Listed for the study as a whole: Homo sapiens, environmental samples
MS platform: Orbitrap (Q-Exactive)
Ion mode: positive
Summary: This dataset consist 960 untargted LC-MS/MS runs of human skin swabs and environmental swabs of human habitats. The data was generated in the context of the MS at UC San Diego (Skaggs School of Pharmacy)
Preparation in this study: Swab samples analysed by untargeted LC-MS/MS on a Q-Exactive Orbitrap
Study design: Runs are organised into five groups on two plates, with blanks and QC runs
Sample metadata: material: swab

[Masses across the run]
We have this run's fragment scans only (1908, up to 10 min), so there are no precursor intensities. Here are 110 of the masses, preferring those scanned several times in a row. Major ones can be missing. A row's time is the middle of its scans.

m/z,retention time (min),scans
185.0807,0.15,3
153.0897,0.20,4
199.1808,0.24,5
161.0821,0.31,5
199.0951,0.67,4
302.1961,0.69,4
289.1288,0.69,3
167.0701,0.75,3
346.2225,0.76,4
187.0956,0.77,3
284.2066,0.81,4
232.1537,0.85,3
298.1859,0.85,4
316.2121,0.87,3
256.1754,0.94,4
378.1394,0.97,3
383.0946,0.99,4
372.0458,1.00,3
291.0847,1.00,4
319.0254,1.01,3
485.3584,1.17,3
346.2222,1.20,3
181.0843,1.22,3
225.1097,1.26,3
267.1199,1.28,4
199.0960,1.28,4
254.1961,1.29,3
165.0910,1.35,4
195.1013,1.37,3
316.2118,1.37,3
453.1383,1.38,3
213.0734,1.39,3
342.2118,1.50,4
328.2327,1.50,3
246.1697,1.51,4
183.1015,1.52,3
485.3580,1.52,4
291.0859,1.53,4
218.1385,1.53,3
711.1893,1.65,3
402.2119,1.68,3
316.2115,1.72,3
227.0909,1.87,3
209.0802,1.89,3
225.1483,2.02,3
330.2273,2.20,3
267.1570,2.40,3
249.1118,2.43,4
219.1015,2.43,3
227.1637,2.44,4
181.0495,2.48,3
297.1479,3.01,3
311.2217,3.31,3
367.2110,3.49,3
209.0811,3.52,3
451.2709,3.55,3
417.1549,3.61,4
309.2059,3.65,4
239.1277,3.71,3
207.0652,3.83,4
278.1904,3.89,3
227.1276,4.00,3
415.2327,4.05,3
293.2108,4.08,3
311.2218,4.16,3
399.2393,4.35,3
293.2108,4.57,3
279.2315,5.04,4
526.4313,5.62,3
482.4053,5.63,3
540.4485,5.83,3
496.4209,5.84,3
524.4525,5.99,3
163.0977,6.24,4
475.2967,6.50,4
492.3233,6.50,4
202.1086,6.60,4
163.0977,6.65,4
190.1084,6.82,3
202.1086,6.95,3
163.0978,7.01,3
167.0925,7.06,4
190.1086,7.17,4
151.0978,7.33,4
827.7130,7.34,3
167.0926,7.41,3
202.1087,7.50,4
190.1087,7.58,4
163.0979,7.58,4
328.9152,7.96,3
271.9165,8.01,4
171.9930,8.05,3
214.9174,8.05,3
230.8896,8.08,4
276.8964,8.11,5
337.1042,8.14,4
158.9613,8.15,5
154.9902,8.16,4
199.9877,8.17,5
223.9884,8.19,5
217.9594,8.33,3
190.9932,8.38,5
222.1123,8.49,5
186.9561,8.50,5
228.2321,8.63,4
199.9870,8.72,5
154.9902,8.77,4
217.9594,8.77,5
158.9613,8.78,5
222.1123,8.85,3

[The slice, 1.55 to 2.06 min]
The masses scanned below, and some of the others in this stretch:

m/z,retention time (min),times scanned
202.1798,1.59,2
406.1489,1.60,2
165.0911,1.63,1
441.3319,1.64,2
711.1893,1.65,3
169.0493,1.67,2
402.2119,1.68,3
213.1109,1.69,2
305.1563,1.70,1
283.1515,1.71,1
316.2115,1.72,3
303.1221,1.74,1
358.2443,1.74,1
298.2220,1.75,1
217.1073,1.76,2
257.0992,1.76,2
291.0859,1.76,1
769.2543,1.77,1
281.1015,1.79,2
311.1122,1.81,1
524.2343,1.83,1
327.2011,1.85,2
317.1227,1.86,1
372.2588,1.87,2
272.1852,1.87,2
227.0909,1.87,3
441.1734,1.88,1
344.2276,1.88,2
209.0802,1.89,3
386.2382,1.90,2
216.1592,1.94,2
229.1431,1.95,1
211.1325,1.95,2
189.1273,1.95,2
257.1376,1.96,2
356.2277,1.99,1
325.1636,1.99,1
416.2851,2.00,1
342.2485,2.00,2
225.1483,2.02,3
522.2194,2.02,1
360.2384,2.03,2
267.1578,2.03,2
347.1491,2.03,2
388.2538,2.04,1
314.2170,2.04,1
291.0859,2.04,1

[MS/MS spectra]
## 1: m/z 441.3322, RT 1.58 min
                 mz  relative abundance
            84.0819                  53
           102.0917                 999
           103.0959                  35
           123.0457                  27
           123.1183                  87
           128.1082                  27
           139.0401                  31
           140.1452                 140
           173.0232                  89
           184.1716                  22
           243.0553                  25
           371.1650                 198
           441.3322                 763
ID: Likely formula C24H44N2O5 ([M+H]+, ion C24H45N2O5+). This scan alone may not settle the call.
Ranked candidates for C24H44N2O5 [M+H]+:
- 0.10 CC1(C)CC(OC(=O)CCC(=O)OC2CC(C)(C)N(CCO)C(C)(C)C2)CC(C)(C)N1 (in silico)
- 0.90 other

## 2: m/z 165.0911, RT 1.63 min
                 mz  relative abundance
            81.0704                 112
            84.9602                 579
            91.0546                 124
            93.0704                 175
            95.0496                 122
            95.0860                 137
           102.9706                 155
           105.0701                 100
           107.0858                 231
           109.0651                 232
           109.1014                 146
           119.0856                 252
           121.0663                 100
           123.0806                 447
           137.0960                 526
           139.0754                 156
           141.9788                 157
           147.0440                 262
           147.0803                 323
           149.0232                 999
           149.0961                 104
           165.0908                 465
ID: Assigned product ions: 137.0960 C9H13O+, 123.0806 C8H11O+. Ion formula C10H13O2+; adduct and structure open.
Ranked candidates:
- 0.07 1-phenylethyl acetate, CC(=O)OC(C)c1ccccc1 as [M+H]+
- 0.06 Furfuryl pentanoate, CCCCC(=O)OCc1ccco1 as [M+H-H2O]+
- 0.87 other

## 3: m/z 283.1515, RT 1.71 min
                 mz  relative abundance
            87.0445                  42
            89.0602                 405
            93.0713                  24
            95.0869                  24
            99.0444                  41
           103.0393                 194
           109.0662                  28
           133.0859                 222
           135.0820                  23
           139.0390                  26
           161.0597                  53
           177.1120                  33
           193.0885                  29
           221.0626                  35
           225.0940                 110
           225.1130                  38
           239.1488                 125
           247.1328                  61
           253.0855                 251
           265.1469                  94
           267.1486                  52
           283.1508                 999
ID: Peaks explained: 177.1120 C8H17O4+, 139.0390 C7H7O3+, 103.0393 C4H7O3+, 99.0444 C5H7O2+, 89.0602 C4H9O2+, 87.0445 C4H7O2+. Best ion formula, uncertain: C13H24NaO5+.

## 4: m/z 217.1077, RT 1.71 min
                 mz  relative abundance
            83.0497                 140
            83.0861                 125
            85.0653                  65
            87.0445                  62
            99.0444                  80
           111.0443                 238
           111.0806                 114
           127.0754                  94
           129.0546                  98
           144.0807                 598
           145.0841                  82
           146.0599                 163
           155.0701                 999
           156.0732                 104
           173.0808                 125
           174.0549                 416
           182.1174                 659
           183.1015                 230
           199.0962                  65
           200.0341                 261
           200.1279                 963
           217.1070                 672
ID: Ion formula C10H17O5+; adduct and structure open. This scan alone may not settle the call. Some main peaks are unassigned, so the spectrum may be mixed.

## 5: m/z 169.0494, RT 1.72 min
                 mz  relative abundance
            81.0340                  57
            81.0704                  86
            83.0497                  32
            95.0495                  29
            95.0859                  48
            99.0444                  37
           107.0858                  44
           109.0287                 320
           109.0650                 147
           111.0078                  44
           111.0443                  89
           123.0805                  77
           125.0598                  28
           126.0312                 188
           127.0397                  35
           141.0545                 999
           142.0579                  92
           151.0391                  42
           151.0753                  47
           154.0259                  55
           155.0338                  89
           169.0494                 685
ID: Peaks explained: 141.0545 C7H9O3+, 109.0287 C6H5O2+. Ion formula C8H9O4+; adduct and structure open.

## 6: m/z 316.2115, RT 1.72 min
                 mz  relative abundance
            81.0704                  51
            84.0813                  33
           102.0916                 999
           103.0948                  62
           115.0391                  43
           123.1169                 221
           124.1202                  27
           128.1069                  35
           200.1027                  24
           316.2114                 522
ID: Fragment formulas: 123.1169 C9H15+, 102.0916 C5H12NO+. Likely formula C16H29NO5 ([M+H]+, ion C16H30NO5+). Class: Fatty Acyls.
Ranked candidates for C16H29NO5 [M+H]+:
- 0.11 COC(=O)CCC(=O)OCCN1C(C)(C)CC(O)CC1(C)C
- 0.03 CC1(C)CC(OC(=O)CCCC(=O)O)CC(C)(C)N1CCO (in silico)
- 0.03 COC(=O)CCC(=O)OC1CC(C)(C)N(CCO)C(C)(C)C1 (in silico)
- 0.83 other

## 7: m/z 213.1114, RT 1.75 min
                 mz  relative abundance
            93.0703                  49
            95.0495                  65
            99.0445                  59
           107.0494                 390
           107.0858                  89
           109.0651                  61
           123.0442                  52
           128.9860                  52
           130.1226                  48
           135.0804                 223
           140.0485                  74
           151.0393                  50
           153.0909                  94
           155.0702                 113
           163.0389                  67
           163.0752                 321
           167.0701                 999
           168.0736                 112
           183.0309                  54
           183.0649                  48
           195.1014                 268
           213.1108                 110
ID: Assigned ions: 195.1014 C11H15O3+, 167.0701 C9H11O3+, 163.0752 C10H11O2+, 155.0702 C8H11O3+, 135.0804 C9H11O+, 107.0494 C7H7O+. Ion formula C11H17O4+; adduct and structure open. Class: Phenols.

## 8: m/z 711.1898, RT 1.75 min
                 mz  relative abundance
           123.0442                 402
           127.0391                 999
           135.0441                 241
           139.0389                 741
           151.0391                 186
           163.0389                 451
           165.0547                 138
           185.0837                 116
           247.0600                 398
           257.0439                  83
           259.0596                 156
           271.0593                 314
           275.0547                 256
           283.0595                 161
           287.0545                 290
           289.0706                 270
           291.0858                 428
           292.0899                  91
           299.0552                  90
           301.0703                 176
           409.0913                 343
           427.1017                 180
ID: Assigned ions: 139.0389 C7H7O3+, 127.0391 C6H7O3+. Likely formula C35H34O16 ([M+H]+, ion C35H35O16+). Class: Flavonoids.
Ranked candidates for C35H34O16 [M+H]+:
- 0.16 Oc1cc(O)c2c(c1)OC(c1ccc(O)c(O)c1)C(OC1OCC(O)C(O)C1O)C2c1c(O)cc(O)c2c1OC(c1ccc(O)c(O)c1)C(O)C2 (in silico)
- 0.06 Oc1cc(O)c2c(c1)OC(c1ccc(O)c(O)c1)C(O)C2c1c(OC2OCC(O)C(O)C2O)cc(O)c2c1OC(c1ccc(O)c(O)c1)C(O)C2
- 0.78 other

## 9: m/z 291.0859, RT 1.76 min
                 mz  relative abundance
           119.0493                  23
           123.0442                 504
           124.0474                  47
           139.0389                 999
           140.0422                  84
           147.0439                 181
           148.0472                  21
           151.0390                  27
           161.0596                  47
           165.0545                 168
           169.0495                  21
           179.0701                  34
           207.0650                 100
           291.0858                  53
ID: Fragments: 165.0545 C9H9O3+, 147.0439 C9H7O2+, 139.0389 C7H7O3+, 123.0442 C7H7O2+. Putatively epicatechin (C15H14O6, [M+H]+): c1(C2Oc3cc(O)cc(O)c3CC2O)ccc(O)c(O)c1 The isomer 3`,4,4`,5,7-Pentahydroxyflavan (Oc1cc(O)c2c(c1)OC(c1ccc(O)c(O)c1)CC2O) fits about as well.

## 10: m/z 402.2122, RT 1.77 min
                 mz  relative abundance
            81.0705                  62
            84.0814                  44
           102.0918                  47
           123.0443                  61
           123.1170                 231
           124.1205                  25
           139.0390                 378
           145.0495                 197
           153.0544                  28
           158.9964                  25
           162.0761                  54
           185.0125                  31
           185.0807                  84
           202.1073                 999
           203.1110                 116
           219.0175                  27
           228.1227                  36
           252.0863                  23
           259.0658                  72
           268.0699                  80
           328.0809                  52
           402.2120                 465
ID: Likely formula C19H31NO8 ([M+H]+, ion C19H32NO8+).
Ranked candidates for C19H31NO8 [M+H]+:
- 0.21 CC1(C)CC(OC(=O)CCC(=O)O)CC(C)(C)N1CCOC(=O)CCC(=O)O (in silico)
- 0.79 other

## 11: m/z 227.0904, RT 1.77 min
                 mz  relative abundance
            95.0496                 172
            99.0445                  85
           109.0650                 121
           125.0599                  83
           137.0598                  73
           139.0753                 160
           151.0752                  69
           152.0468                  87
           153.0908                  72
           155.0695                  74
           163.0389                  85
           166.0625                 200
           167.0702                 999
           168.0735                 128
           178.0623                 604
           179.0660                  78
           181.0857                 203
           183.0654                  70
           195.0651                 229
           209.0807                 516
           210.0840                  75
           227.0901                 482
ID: Fragments: 209.0807 C11H13O4+, 195.0651 C10H11O4+, 181.0857 C10H13O3+, 167.0702 C9H11O3+, 139.0753 C8H11O2+, 95.0496 C6H7O+. Ion formula C11H15O5+; adduct and structure open. Possibly formed in the source.

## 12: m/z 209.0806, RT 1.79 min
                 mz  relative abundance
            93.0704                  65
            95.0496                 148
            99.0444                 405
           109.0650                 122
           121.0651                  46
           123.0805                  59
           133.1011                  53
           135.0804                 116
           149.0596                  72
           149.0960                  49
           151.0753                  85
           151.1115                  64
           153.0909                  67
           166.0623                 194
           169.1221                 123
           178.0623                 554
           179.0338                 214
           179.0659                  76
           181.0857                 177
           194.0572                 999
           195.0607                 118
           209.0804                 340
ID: Peaks explained: 179.0338 C9H7O4+, 99.0444 C5H7O2+. Ion formula C11H13O4+; adduct and structure open.

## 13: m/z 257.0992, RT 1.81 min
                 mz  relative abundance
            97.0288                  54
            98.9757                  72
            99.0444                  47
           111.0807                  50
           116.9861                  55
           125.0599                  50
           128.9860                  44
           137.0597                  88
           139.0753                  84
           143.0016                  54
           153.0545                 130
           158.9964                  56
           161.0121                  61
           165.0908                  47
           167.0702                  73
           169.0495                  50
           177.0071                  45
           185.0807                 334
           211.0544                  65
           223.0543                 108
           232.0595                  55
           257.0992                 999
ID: Likely formula C10H18O6 ([M+Na]+, ion C10H18NaO6+). Another ion of the same compound would help confirm this.

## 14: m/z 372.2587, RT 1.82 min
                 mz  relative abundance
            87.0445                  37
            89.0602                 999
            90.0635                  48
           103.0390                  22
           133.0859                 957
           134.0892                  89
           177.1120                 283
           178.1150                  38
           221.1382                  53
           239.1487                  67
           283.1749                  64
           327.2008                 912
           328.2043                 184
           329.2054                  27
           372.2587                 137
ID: Peaks explained: 327.2008 C14H31O8+, 283.1749 C12H27O7+, 239.1487 C10H23O6+, 177.1120 C8H17O4+, 89.0602 C4H9O2+. Likely formula C16H34O8 ([M+NH4]+, ion C16H38NO8+). Class: Organooxygen compounds.
Ranked candidates for C16H34O8 [M+NH4]+:
- 0.20 CCOCCOCCOCCOCCOCCOCCOCCO
- 0.80 other

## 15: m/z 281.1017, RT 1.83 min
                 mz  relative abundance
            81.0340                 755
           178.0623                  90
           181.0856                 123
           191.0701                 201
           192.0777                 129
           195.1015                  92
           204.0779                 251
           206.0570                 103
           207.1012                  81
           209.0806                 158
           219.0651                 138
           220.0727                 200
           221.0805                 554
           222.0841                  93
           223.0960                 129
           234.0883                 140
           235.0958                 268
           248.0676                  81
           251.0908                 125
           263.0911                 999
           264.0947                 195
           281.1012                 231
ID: Fragments: 263.0911 C14H15O5+, 81.0340 C5H5O+. Ion formula C14H17O6+; adduct and structure open.

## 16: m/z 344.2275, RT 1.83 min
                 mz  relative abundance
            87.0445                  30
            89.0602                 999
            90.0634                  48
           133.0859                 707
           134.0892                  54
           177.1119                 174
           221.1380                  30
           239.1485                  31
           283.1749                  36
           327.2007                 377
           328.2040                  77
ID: Assigned ions: 327.2007 C14H31O8+, 177.1119 C8H17O4+, 89.0602 C4H9O2+. C14H30O8, seen as [M+NH4]+; assigned to heptaethylene glycol, OCCOCCOCCOCCOCCOCCOCCO. Class: Organooxygen compounds.
Ranked candidates for C14H30O8 [M+NH4]+:
- 0.96 heptaethylene glycol, OCCOCCOCCOCCOCCOCCOCCO
- 0.04 other

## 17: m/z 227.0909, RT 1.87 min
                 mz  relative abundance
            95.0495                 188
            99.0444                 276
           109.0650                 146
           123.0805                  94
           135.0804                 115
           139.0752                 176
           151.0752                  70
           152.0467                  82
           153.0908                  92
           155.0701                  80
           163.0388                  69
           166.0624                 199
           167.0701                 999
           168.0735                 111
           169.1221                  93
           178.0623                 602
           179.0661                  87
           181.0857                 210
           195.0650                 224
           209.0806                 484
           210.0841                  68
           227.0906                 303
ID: Fragments: 209.0806 C11H13O4+, 167.0701 C9H11O3+, 99.0444 C5H7O2+. Ion formula C11H15O5+; adduct and structure open. Possibly formed in the source.

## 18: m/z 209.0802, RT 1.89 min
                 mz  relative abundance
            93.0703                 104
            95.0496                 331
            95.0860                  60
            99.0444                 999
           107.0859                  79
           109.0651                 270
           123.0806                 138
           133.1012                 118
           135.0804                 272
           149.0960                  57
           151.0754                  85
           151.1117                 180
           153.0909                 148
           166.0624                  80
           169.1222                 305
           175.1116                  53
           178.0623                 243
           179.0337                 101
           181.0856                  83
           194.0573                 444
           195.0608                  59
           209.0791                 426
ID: Fragments: 153.0909 C9H13O2+, 135.0804 C9H11O+, 123.0806 C8H11O+, 109.0651 C7H9O+, 99.0444 C5H7O2+, 95.0496 C6H7O+. Likely formula C11H12O4 ([M+H]+, ion C11H13O4+).
Ranked candidates for C11H12O4 [M+H]+:
- 0.21 4,6,7-trimethoxy-1-benzofuran, COc1cc(OC)c2ccoc2c1OC
- 0.04 4,5,7-trimethoxy-2-benzofuran, COc1cc(OC)c2cocc2c1OC
- 0.04 4,5,6-trimethoxy-1-benzofuran, COc1cc2occc2c(OC)c1OC
- 0.71 other

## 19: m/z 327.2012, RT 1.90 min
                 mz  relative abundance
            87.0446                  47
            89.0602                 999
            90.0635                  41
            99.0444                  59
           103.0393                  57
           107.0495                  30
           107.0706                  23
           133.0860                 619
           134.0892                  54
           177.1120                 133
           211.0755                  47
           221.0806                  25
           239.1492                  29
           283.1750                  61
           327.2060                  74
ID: Elutes with scan 16, and the two masses fit one molecule, C14H30O8, as [M+NH4]+ there and [M+H]+ here. The ion is then C14H31O8+.

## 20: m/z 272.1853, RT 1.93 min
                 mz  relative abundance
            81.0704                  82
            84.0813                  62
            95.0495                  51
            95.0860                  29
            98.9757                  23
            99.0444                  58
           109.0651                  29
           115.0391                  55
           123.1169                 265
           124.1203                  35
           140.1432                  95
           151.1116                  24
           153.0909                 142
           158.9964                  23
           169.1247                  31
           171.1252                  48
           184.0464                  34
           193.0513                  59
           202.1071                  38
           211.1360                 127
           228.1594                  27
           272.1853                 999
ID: Best ion formula, uncertain: C14H26NO4+.

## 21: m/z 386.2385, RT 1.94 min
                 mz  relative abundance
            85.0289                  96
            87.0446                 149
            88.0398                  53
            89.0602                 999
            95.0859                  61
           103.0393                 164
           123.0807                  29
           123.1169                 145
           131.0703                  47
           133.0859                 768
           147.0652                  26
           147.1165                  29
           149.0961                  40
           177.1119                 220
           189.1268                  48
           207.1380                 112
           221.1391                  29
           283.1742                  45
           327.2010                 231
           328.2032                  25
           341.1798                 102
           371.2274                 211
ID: Likely formula C16H32O9 ([M+NH4]+, ion C16H36NO9+). This scan alone may not settle the call.
Ranked candidates for C16H32O9 [M+NH4]+:
- 0.10 CCOC(=O)COCCOCCOCCOCCOCCOCCO
- 0.90 other

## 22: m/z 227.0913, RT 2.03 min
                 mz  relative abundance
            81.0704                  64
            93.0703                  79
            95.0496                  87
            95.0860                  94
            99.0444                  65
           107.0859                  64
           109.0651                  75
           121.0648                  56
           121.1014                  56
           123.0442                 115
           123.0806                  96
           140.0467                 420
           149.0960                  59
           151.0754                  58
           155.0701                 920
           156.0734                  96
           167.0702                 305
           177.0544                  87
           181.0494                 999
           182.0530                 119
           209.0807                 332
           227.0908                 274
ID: Assigned product ions: 209.0807 C11H13O4+, 181.0494 C9H9O4+, 167.0702 C9H11O3+, 155.0701 C8H11O3+, 123.0806 C8H11O+, 123.0442 C7H7O2+. Likely formula C11H14O5 ([M+H]+, ion C11H15O5+). Class: Organooxygen compounds.
Ranked candidates for C11H14O5 [M+H]+:
- 0.40 COc1cc(C(=O)CCO)cc(OC)c1O
- 0.60 other

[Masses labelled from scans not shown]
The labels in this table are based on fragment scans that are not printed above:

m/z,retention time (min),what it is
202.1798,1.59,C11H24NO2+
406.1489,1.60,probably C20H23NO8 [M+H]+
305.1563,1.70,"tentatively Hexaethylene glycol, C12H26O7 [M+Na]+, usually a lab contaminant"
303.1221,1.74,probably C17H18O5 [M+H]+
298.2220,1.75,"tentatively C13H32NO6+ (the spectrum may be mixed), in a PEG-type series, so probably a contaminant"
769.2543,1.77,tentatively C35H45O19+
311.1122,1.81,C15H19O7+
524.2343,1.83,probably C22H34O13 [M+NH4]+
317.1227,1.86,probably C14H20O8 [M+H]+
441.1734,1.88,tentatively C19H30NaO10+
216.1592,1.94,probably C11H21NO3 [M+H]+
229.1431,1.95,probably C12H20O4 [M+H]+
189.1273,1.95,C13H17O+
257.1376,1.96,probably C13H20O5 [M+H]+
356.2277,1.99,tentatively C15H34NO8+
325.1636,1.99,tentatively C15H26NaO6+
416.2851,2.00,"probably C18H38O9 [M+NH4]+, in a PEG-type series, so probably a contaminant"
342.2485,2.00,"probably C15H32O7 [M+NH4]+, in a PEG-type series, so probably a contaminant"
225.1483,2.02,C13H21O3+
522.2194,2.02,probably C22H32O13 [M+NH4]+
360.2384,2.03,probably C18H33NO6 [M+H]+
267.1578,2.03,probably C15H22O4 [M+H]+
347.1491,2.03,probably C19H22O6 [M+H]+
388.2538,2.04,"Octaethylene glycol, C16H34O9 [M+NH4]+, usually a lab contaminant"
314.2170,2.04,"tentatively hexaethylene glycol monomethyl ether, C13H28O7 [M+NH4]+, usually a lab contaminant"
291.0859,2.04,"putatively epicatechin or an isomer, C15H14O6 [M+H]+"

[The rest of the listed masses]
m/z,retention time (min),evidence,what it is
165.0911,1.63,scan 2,C10H13O2+
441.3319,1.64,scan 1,probably C24H44N2O5 [M+H]+
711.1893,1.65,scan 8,probably C35H34O16 [M+H]+
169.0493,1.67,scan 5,C8H9O4+
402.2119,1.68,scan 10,probably C19H31NO8 [M+H]+
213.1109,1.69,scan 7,C11H17O4+
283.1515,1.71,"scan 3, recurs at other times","tentatively C13H24NaO5+ (perhaps background, or a peak's tail)"
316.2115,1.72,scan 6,probably C16H29NO5 [M+H]+
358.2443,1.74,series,"probably an ethoxylated polymer, in a series with steps of C2H4O"
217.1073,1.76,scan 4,probably C10H17O5+ (the spectrum may be mixed)
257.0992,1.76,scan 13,probably C10H18O6 [M+Na]+
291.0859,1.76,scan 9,"putatively epicatechin or an isomer, C15H14O6 [M+H]+"
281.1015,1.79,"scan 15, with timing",probably [M+H-2H2O]+ of the molecule that gives 317.1227 (C14H20O8)
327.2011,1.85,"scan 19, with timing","probably [M+H]+ of the molecule that gives 344.2276 (heptaethylene glycol), usually a lab contaminant"
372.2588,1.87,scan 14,"probably C16H34O8 [M+NH4]+, in a PEG-type series, so probably a contaminant"
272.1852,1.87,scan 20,tentatively C14H26NO4+
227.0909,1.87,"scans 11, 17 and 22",probably C11H14O5 [M+H]+
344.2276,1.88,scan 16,"heptaethylene glycol, C14H30O8 [M+NH4]+, usually a lab contaminant"
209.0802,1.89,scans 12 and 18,probably C11H12O4 [M+H]+
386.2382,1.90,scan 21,"probably C16H32O9 [M+NH4]+, in a PEG-type series, so probably a contaminant"
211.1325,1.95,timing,probably [M+H-H2O]+ of the molecule that gives 229.1431 (C12H20O4)

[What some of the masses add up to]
- At 1.86 min, 2 masses probably come from one molecule, C14H20O8: 317.1227 [M+H]+ and 281.1015 [M+H-2H2O]+.
- At 1.88 min, 2 masses probably come from one molecule, heptaethylene glycol (C14H30O8), usually a lab contaminant: 344.2276 [M+NH4]+ and 327.2011 [M+H]+.
- At 1.95 min, 2 masses probably come from one molecule, C12H20O4: 229.1431 [M+H]+ and 211.1325 [M+H-H2O]+.